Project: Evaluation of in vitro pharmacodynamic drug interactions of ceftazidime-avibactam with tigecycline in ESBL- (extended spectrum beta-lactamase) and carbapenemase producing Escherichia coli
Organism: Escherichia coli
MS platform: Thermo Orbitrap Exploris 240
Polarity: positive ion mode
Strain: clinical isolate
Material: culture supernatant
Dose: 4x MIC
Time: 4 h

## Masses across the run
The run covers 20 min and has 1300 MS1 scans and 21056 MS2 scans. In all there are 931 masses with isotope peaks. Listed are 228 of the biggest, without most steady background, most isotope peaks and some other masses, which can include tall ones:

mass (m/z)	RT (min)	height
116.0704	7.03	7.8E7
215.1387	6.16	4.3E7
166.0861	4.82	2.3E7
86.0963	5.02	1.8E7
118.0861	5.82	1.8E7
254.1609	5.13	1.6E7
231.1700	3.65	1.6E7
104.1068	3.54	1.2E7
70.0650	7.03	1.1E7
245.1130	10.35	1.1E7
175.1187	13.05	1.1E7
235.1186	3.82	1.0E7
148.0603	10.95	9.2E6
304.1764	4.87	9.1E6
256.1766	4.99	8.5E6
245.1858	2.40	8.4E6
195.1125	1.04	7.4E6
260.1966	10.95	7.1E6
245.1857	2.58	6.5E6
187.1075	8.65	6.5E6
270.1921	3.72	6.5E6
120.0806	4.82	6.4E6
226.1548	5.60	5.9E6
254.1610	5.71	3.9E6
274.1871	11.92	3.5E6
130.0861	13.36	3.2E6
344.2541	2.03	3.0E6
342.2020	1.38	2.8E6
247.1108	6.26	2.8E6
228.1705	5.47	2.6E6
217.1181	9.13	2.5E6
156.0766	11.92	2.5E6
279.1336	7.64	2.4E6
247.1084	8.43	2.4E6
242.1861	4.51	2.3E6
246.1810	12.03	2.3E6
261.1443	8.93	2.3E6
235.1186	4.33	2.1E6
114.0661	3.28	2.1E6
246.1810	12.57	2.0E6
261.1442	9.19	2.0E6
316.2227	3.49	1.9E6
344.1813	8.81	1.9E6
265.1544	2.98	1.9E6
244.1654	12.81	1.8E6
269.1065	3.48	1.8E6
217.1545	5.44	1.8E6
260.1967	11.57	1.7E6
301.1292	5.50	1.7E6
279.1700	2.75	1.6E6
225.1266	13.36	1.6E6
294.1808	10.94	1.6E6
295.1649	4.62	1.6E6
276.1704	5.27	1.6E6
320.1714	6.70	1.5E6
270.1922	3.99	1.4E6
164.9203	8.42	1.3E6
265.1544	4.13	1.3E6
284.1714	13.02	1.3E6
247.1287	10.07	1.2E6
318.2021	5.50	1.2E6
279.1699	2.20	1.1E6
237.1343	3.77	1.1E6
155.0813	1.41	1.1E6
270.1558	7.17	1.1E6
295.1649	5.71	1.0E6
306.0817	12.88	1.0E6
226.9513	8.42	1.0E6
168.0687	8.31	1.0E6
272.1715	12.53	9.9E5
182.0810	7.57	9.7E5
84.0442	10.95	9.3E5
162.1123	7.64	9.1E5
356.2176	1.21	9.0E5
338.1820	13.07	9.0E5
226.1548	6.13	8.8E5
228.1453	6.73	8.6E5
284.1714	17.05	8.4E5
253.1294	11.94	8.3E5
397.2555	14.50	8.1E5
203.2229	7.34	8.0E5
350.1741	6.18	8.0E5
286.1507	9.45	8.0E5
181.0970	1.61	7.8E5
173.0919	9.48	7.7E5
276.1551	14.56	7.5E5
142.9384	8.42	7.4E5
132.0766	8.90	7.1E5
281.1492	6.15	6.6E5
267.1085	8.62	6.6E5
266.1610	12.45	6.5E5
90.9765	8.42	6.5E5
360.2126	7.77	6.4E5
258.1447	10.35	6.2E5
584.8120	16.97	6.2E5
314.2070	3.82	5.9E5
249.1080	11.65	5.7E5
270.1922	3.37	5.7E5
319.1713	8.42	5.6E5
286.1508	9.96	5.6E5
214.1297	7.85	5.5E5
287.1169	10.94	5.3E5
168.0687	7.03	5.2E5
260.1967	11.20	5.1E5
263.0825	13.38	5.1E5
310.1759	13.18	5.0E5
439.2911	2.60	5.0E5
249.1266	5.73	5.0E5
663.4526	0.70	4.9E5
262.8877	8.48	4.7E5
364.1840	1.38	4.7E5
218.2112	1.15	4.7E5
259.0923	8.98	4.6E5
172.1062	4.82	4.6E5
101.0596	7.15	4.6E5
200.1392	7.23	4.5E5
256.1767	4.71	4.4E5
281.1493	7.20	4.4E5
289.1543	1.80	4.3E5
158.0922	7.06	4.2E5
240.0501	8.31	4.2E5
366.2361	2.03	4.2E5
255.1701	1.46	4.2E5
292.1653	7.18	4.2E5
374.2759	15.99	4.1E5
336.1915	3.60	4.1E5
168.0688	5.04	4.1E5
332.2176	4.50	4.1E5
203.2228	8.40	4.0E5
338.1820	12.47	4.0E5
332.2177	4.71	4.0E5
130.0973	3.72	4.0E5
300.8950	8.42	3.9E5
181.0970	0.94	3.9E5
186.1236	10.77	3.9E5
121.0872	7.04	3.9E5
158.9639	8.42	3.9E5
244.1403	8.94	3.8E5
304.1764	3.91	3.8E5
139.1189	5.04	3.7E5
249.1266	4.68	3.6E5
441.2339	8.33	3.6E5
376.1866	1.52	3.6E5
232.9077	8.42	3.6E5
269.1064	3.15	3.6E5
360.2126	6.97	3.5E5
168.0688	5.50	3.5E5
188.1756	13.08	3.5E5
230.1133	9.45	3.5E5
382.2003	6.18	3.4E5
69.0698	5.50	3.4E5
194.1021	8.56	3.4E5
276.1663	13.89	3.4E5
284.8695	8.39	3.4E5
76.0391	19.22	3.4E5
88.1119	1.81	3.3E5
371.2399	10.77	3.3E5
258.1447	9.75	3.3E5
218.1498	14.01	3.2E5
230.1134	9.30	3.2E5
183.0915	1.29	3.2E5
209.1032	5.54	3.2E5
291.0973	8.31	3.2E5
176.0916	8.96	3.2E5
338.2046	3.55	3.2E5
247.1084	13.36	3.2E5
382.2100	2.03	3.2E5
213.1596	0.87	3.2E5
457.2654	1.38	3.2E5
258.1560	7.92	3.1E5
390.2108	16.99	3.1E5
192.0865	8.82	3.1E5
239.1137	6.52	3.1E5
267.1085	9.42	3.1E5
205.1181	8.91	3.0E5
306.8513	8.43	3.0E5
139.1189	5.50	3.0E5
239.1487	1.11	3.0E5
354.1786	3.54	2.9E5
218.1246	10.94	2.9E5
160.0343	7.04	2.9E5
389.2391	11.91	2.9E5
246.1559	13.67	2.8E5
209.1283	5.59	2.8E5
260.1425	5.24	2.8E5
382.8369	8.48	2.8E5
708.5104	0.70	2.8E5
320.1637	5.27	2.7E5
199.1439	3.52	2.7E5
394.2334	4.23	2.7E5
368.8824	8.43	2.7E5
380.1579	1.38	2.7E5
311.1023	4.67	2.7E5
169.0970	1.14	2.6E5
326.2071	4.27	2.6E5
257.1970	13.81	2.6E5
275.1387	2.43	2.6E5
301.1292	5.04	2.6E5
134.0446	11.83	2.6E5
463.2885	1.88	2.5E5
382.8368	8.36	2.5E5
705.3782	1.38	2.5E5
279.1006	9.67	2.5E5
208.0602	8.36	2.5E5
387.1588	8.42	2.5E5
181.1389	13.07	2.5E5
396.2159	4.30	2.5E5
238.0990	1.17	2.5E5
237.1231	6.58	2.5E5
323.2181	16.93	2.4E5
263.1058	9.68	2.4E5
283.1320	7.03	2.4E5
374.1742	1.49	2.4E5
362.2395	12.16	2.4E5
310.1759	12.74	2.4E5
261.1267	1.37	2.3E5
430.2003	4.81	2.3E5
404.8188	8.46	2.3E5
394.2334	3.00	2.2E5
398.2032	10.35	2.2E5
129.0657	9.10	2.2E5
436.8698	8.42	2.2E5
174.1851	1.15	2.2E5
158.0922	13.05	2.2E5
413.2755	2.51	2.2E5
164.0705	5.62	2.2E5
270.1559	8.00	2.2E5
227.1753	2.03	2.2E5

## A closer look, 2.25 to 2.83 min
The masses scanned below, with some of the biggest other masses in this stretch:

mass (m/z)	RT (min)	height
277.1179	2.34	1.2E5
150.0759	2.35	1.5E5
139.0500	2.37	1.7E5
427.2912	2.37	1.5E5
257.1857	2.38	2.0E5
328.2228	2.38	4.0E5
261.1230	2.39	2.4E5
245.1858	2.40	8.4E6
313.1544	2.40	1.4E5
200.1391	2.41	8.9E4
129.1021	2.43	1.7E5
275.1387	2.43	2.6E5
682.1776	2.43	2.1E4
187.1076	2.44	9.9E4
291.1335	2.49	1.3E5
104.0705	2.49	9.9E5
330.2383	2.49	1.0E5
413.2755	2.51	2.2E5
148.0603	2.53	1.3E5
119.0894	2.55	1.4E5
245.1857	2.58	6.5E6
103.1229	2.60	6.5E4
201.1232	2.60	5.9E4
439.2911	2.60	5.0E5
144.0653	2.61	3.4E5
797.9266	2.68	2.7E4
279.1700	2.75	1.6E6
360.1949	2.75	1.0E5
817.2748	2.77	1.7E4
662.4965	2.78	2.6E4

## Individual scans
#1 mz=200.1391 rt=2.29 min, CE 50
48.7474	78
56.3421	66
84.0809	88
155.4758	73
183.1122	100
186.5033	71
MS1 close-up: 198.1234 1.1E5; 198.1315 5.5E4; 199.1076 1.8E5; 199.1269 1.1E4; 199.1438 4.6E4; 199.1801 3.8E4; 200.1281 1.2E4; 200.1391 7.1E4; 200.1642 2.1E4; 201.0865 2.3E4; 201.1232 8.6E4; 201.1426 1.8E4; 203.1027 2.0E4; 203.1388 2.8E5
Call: The ion is C9H18N3O2+. Much of the strong signal is not assigned to this ion.

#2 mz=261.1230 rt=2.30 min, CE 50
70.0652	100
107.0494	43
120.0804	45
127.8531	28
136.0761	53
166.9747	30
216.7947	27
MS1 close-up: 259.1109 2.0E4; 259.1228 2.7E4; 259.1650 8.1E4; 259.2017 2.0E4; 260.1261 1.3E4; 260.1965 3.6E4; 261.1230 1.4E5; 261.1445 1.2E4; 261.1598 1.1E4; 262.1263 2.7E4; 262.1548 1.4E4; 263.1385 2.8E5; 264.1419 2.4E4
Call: [M+H]+ of C14H16N2O3: cyclo(tyrosyl-prolyl), O=C1NC(Cc2ccc(O)cc2)C(=O)N2CCCC12, or an isomer much like it. Confidence 0.92. Likely class: Carboxylic acids and derivatives.
Peaks:
  m/z 70.0652 C4H8N+
  m/z 107.0494 C7H7O+
  m/z 120.0804 C8H10N+
  m/z 136.0761 C8H10NO+
Chance of each structure for C14H16N2O3 [M+H]+:
  cyclo(tyrosyl-prolyl), O=C1NC(Cc2ccc(O)cc2)C(=O)N2CCCC12: 0.45
  something else: 0.55

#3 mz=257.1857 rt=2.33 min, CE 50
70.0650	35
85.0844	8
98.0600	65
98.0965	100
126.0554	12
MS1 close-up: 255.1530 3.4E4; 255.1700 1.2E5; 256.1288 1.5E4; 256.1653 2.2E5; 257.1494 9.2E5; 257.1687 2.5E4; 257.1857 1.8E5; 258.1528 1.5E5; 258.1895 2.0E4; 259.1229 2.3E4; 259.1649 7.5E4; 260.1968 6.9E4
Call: Ion formula probably C13H25N2O3+. Confidence 0.83. The spectrum may be mixed.
Peaks:
  m/z 70.0650 C4H8N+
  m/z 98.0600 C5H8NO+
  m/z 98.0965 C6H12N+
  m/z 126.0554 C6H8NO2+

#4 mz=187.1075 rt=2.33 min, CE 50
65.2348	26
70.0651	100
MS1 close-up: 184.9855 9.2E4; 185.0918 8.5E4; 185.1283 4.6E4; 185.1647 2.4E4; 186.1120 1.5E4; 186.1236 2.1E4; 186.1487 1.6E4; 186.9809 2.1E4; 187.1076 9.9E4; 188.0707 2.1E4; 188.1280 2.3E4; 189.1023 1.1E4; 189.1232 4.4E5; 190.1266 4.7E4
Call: The ion is C8H15N2O3+. This scan alone may not settle the call. Confidence 0.98.
Peaks:
  m/z 70.0651 C4H8N+

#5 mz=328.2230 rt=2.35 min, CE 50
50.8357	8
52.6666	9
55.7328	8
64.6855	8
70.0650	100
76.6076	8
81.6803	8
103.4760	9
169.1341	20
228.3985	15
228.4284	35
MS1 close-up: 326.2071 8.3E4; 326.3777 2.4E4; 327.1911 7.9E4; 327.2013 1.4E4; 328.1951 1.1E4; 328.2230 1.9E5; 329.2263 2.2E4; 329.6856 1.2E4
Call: Ion formula probably C16H30N3O4+. Confidence 0.74.
Peaks:
  m/z 70.0650 C4H8N+
  m/z 169.1341 C9H17N2O+

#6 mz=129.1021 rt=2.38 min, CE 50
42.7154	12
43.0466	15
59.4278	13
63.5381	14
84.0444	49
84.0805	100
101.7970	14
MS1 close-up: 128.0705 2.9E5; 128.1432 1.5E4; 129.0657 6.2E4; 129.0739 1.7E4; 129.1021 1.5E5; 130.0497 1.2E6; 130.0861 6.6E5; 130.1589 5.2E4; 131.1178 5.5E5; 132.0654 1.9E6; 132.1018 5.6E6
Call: C6H13N2O+; most likely C6H12N2O as [M+H]+. No structure assigned. Confidence 0.76. Likely class: Carboxylic acids and derivatives.
Peaks:
  m/z 84.0444 C4H6NO+
  m/z 84.0805 C5H10N+
Chance of each structure for C6H12N2O [M+H]+:
  NC1CCCCNC1=O: 0.13
  something else: 0.87

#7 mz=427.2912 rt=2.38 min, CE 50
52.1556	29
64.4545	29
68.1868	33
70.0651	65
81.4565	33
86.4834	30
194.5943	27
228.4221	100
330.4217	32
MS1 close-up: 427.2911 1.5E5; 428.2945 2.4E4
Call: The ion is C21H39N4O5+. This scan alone may not settle the call. Much of the strong signal is not assigned to this ion.

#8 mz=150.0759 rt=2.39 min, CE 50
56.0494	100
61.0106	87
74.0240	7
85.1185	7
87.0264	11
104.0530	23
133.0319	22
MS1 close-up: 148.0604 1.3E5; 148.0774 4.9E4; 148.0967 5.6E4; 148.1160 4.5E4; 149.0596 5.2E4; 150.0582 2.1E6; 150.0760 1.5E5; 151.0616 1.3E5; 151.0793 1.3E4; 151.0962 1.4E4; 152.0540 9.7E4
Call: C5H12NO4+; most likely C5H11NO4 as [M+H]+. No structure assigned. Much of the strong signal is not assigned to this ion. The spectrum may be mixed.

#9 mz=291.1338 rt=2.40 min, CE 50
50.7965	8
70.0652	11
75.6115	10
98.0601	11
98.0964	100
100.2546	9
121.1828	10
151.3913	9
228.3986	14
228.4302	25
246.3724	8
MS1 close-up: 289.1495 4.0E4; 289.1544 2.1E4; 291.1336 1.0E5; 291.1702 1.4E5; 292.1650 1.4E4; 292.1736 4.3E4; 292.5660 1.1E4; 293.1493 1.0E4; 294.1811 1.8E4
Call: C15H19N2O4+; most likely C15H18N2O4 as [M+H]+. No structure assigned. Confidence 0.88. The spectrum may be mixed.
Peaks:
  m/z 70.0652 C4H8N+
  m/z 98.0601 C5H8NO+
  m/z 98.0964 C6H12N+

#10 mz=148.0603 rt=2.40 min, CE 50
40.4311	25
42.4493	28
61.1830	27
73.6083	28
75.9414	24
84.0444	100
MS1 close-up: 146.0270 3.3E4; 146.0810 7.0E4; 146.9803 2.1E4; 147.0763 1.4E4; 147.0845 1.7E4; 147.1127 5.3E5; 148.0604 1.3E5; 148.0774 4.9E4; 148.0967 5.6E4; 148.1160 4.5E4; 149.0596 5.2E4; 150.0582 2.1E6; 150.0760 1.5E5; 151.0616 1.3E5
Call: The ion is C5H10NO4+. This scan alone may not settle the call. Much of the strong signal is not assigned to this ion. The spectrum may be mixed.

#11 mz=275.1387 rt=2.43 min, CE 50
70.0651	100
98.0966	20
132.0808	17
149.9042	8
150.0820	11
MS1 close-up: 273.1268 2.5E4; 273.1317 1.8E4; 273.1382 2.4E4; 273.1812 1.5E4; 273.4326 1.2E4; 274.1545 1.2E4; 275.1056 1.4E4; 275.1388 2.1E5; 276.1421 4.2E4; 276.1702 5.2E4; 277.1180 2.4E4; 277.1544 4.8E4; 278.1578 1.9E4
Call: Ion formula probably C15H19N2O3+. Confidence 0.85.
Peaks:
  m/z 70.0651 C4H8N+
  m/z 98.0966 C6H12N+
  m/z 132.0808 C9H10N+

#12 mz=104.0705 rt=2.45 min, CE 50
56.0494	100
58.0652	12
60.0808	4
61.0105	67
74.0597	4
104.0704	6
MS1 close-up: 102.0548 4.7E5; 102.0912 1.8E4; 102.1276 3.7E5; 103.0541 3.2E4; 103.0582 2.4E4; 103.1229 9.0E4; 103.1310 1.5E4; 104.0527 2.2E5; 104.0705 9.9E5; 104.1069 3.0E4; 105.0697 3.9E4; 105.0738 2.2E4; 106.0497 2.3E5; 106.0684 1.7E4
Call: C4H10NO2+; most likely C4H9NO2 as [M+H]+. No structure assigned. Confidence 0.86.
Peaks:
  m/z 56.0494 C3H6N+
  m/z 58.0652 C3H8N+
  m/z 60.0808 C3H10N+
  m/z 74.0597 C3H8NO+
  m/z 104.0704 C4H10NO2+ precursor
Chance of each structure for C4H9NO2 [M+H]+:
  (3-aminooxetan-3-yl)methanol, NC1(CO)COC1: 0.11
  something else: 0.89

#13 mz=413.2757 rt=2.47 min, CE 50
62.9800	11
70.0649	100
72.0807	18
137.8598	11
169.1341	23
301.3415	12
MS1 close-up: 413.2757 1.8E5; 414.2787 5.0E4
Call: C20H37N4O5+; most likely C20H36N4O5 as [M+H]+. No structure assigned. Confidence 0.96. Likely class: Polypeptides.
Peaks:
  m/z 70.0649 C4H8N+
  m/z 72.0807 C4H10N+
  m/z 169.1341 C9H17N2O+
Chance of each structure for C20H36N4O5 [M+H]+:
  CC(C)C(NC(=O)C(NC(=O)C(NC(=O)C1CCCN1)C(C)C)C(C)C)C(=O)O (in silico): 0.20
  something else: 0.80

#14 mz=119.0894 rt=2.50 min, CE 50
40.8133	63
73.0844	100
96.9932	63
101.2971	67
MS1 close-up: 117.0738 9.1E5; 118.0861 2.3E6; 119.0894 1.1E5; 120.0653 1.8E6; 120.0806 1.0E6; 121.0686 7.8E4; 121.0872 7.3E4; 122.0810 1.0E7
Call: Ion formula probably C5H12NO2+. The selected precursor is its M+1 isotope peak.

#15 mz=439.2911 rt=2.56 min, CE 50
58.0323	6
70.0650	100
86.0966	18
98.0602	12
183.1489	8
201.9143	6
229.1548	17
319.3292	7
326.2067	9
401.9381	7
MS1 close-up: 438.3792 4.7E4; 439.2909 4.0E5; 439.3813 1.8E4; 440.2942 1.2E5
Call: C22H39N4O5+; most likely C22H38N4O5 as [M+H]+. No structure assigned. Confidence 0.96. Likely class: Polypeptides.
Peaks:
  m/z 70.0650 C4H8N+
  m/z 86.0966 C5H12N+
  m/z 98.0602 C5H8NO+
  m/z 183.1489 C10H19N2O+
  m/z 229.1548 C11H21N2O3+
  m/z 326.2067 C16H28N3O4+
Chance of each structure for C22H38N4O5 [M+H]+:
  CC(C)CC(N)C(=O)N1CCCC1C(=O)N1CCCC1C(=O)NC(CC(C)C)C(=O)O: 0.04
  CCC(C)C(NC(=O)C1CCCN1C(=O)C1CCCN1C(=O)C(N)CC(C)C)C(=O)O (in silico): 0.04
  CCC(C)C(N)C(=O)N1CCCC1C(=O)N1CCCC1C(=O)NC(C(=O)O)C(C)CC (in silico): 0.03
  CCC(C)C(N)C(=O)N1CCCC1C(=O)N1CCCC1C(=O)NC(CC(C)C)C(=O)O (in silico): 0.03
  something else: 0.86

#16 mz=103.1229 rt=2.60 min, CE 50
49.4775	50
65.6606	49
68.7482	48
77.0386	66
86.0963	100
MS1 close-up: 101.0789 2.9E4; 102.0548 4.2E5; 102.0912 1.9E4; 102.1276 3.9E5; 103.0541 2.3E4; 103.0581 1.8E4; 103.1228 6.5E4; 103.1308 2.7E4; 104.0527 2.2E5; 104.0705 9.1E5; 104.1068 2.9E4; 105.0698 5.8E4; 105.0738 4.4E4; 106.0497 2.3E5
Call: Likely Cadaverine, NCCCCCN (C5H14N2, [M+H]+). The spectrum may be mixed.

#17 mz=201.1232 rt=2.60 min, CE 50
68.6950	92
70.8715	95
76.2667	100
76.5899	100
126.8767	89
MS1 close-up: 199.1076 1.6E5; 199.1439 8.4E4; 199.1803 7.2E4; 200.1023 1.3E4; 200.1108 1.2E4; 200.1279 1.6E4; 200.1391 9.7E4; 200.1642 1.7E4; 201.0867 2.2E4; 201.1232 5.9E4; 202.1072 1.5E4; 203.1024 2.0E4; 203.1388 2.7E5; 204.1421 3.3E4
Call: The ion is C9H17N2O3+. This scan alone may not settle the call. Much of the strong signal is not assigned to this ion.

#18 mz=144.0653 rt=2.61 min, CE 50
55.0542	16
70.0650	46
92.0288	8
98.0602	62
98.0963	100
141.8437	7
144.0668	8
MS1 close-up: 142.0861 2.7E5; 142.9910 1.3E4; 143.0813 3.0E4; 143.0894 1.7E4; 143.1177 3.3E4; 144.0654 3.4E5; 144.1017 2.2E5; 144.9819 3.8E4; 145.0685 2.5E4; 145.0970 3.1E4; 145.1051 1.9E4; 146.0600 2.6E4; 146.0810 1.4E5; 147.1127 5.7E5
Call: C6H10NO3+; most likely C6H9NO3 as [M+H]+. No structure assigned. Confidence 0.75.
Peaks:
  m/z 55.0542 C4H7+
  m/z 70.0650 C4H8N+
  m/z 98.0602 C5H8NO+
  m/z 144.0668 C6H10NO3+ precursor

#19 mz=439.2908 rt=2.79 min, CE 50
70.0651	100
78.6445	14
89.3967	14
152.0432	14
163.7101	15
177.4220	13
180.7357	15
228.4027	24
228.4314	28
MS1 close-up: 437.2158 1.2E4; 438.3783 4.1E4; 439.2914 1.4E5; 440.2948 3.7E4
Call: The ion is C22H39N4O5+. This scan alone may not settle the call. Much of the strong signal is not assigned to this ion.

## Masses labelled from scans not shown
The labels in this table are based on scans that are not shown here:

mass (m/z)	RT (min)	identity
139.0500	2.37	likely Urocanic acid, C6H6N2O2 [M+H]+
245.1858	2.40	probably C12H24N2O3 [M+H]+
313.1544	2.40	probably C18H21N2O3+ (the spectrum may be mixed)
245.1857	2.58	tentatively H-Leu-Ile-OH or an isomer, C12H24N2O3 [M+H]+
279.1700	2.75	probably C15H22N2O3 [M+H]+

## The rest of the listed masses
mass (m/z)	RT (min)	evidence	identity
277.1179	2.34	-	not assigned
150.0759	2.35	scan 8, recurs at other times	probably C5H11NO4 [M+H]+ (the spectrum may be mixed) (perhaps background, or a peak's tail)
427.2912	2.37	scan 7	probably C21H39N4O5+ (the spectrum may be mixed)
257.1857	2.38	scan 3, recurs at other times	tentatively C13H25N2O3+ (the spectrum may be mixed) (perhaps background, or a peak's tail)
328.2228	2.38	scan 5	tentatively C16H30N3O4+
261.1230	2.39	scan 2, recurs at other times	cyclo(tyrosyl-prolyl) or an isomer, C14H16N2O3 [M+H]+ (perhaps background, or a peak's tail)
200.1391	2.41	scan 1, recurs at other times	probably C9H18N3O2+ (the spectrum may be mixed) (perhaps background, or a peak's tail)
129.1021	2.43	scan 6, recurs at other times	probably C6H12N2O [M+H]+ (perhaps background, or a peak's tail)
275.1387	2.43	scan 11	tentatively C15H19N2O3+
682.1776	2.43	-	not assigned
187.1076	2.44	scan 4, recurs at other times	probably C8H15N2O3+ (perhaps background, or a peak's tail)
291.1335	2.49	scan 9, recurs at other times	probably C15H18N2O4 [M+H]+ (the spectrum may be mixed) (perhaps background, or a peak's tail)
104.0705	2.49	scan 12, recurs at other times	probably C4H9NO2 [M+H]+ (perhaps background, or a peak's tail)
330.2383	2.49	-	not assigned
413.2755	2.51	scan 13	probably C20H36N4O5 [M+H]+
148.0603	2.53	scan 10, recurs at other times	probably C5H10NO4+ (the spectrum may be mixed) (perhaps background, or a peak's tail)
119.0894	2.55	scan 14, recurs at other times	perhaps an isotope peak of C5H12NO2+ (perhaps background, or a peak's tail)
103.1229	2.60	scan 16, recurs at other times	likely Cadaverine, C5H14N2 [M+H]+ (the spectrum may be mixed) (perhaps background, or a peak's tail)
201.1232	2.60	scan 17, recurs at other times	probably C9H17N2O3+ (the spectrum may be mixed) (perhaps background, or a peak's tail)
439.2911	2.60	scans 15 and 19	probably C22H38N4O5 [M+H]+
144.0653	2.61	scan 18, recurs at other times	probably C6H9NO3 [M+H]+ (perhaps background, or a peak's tail)
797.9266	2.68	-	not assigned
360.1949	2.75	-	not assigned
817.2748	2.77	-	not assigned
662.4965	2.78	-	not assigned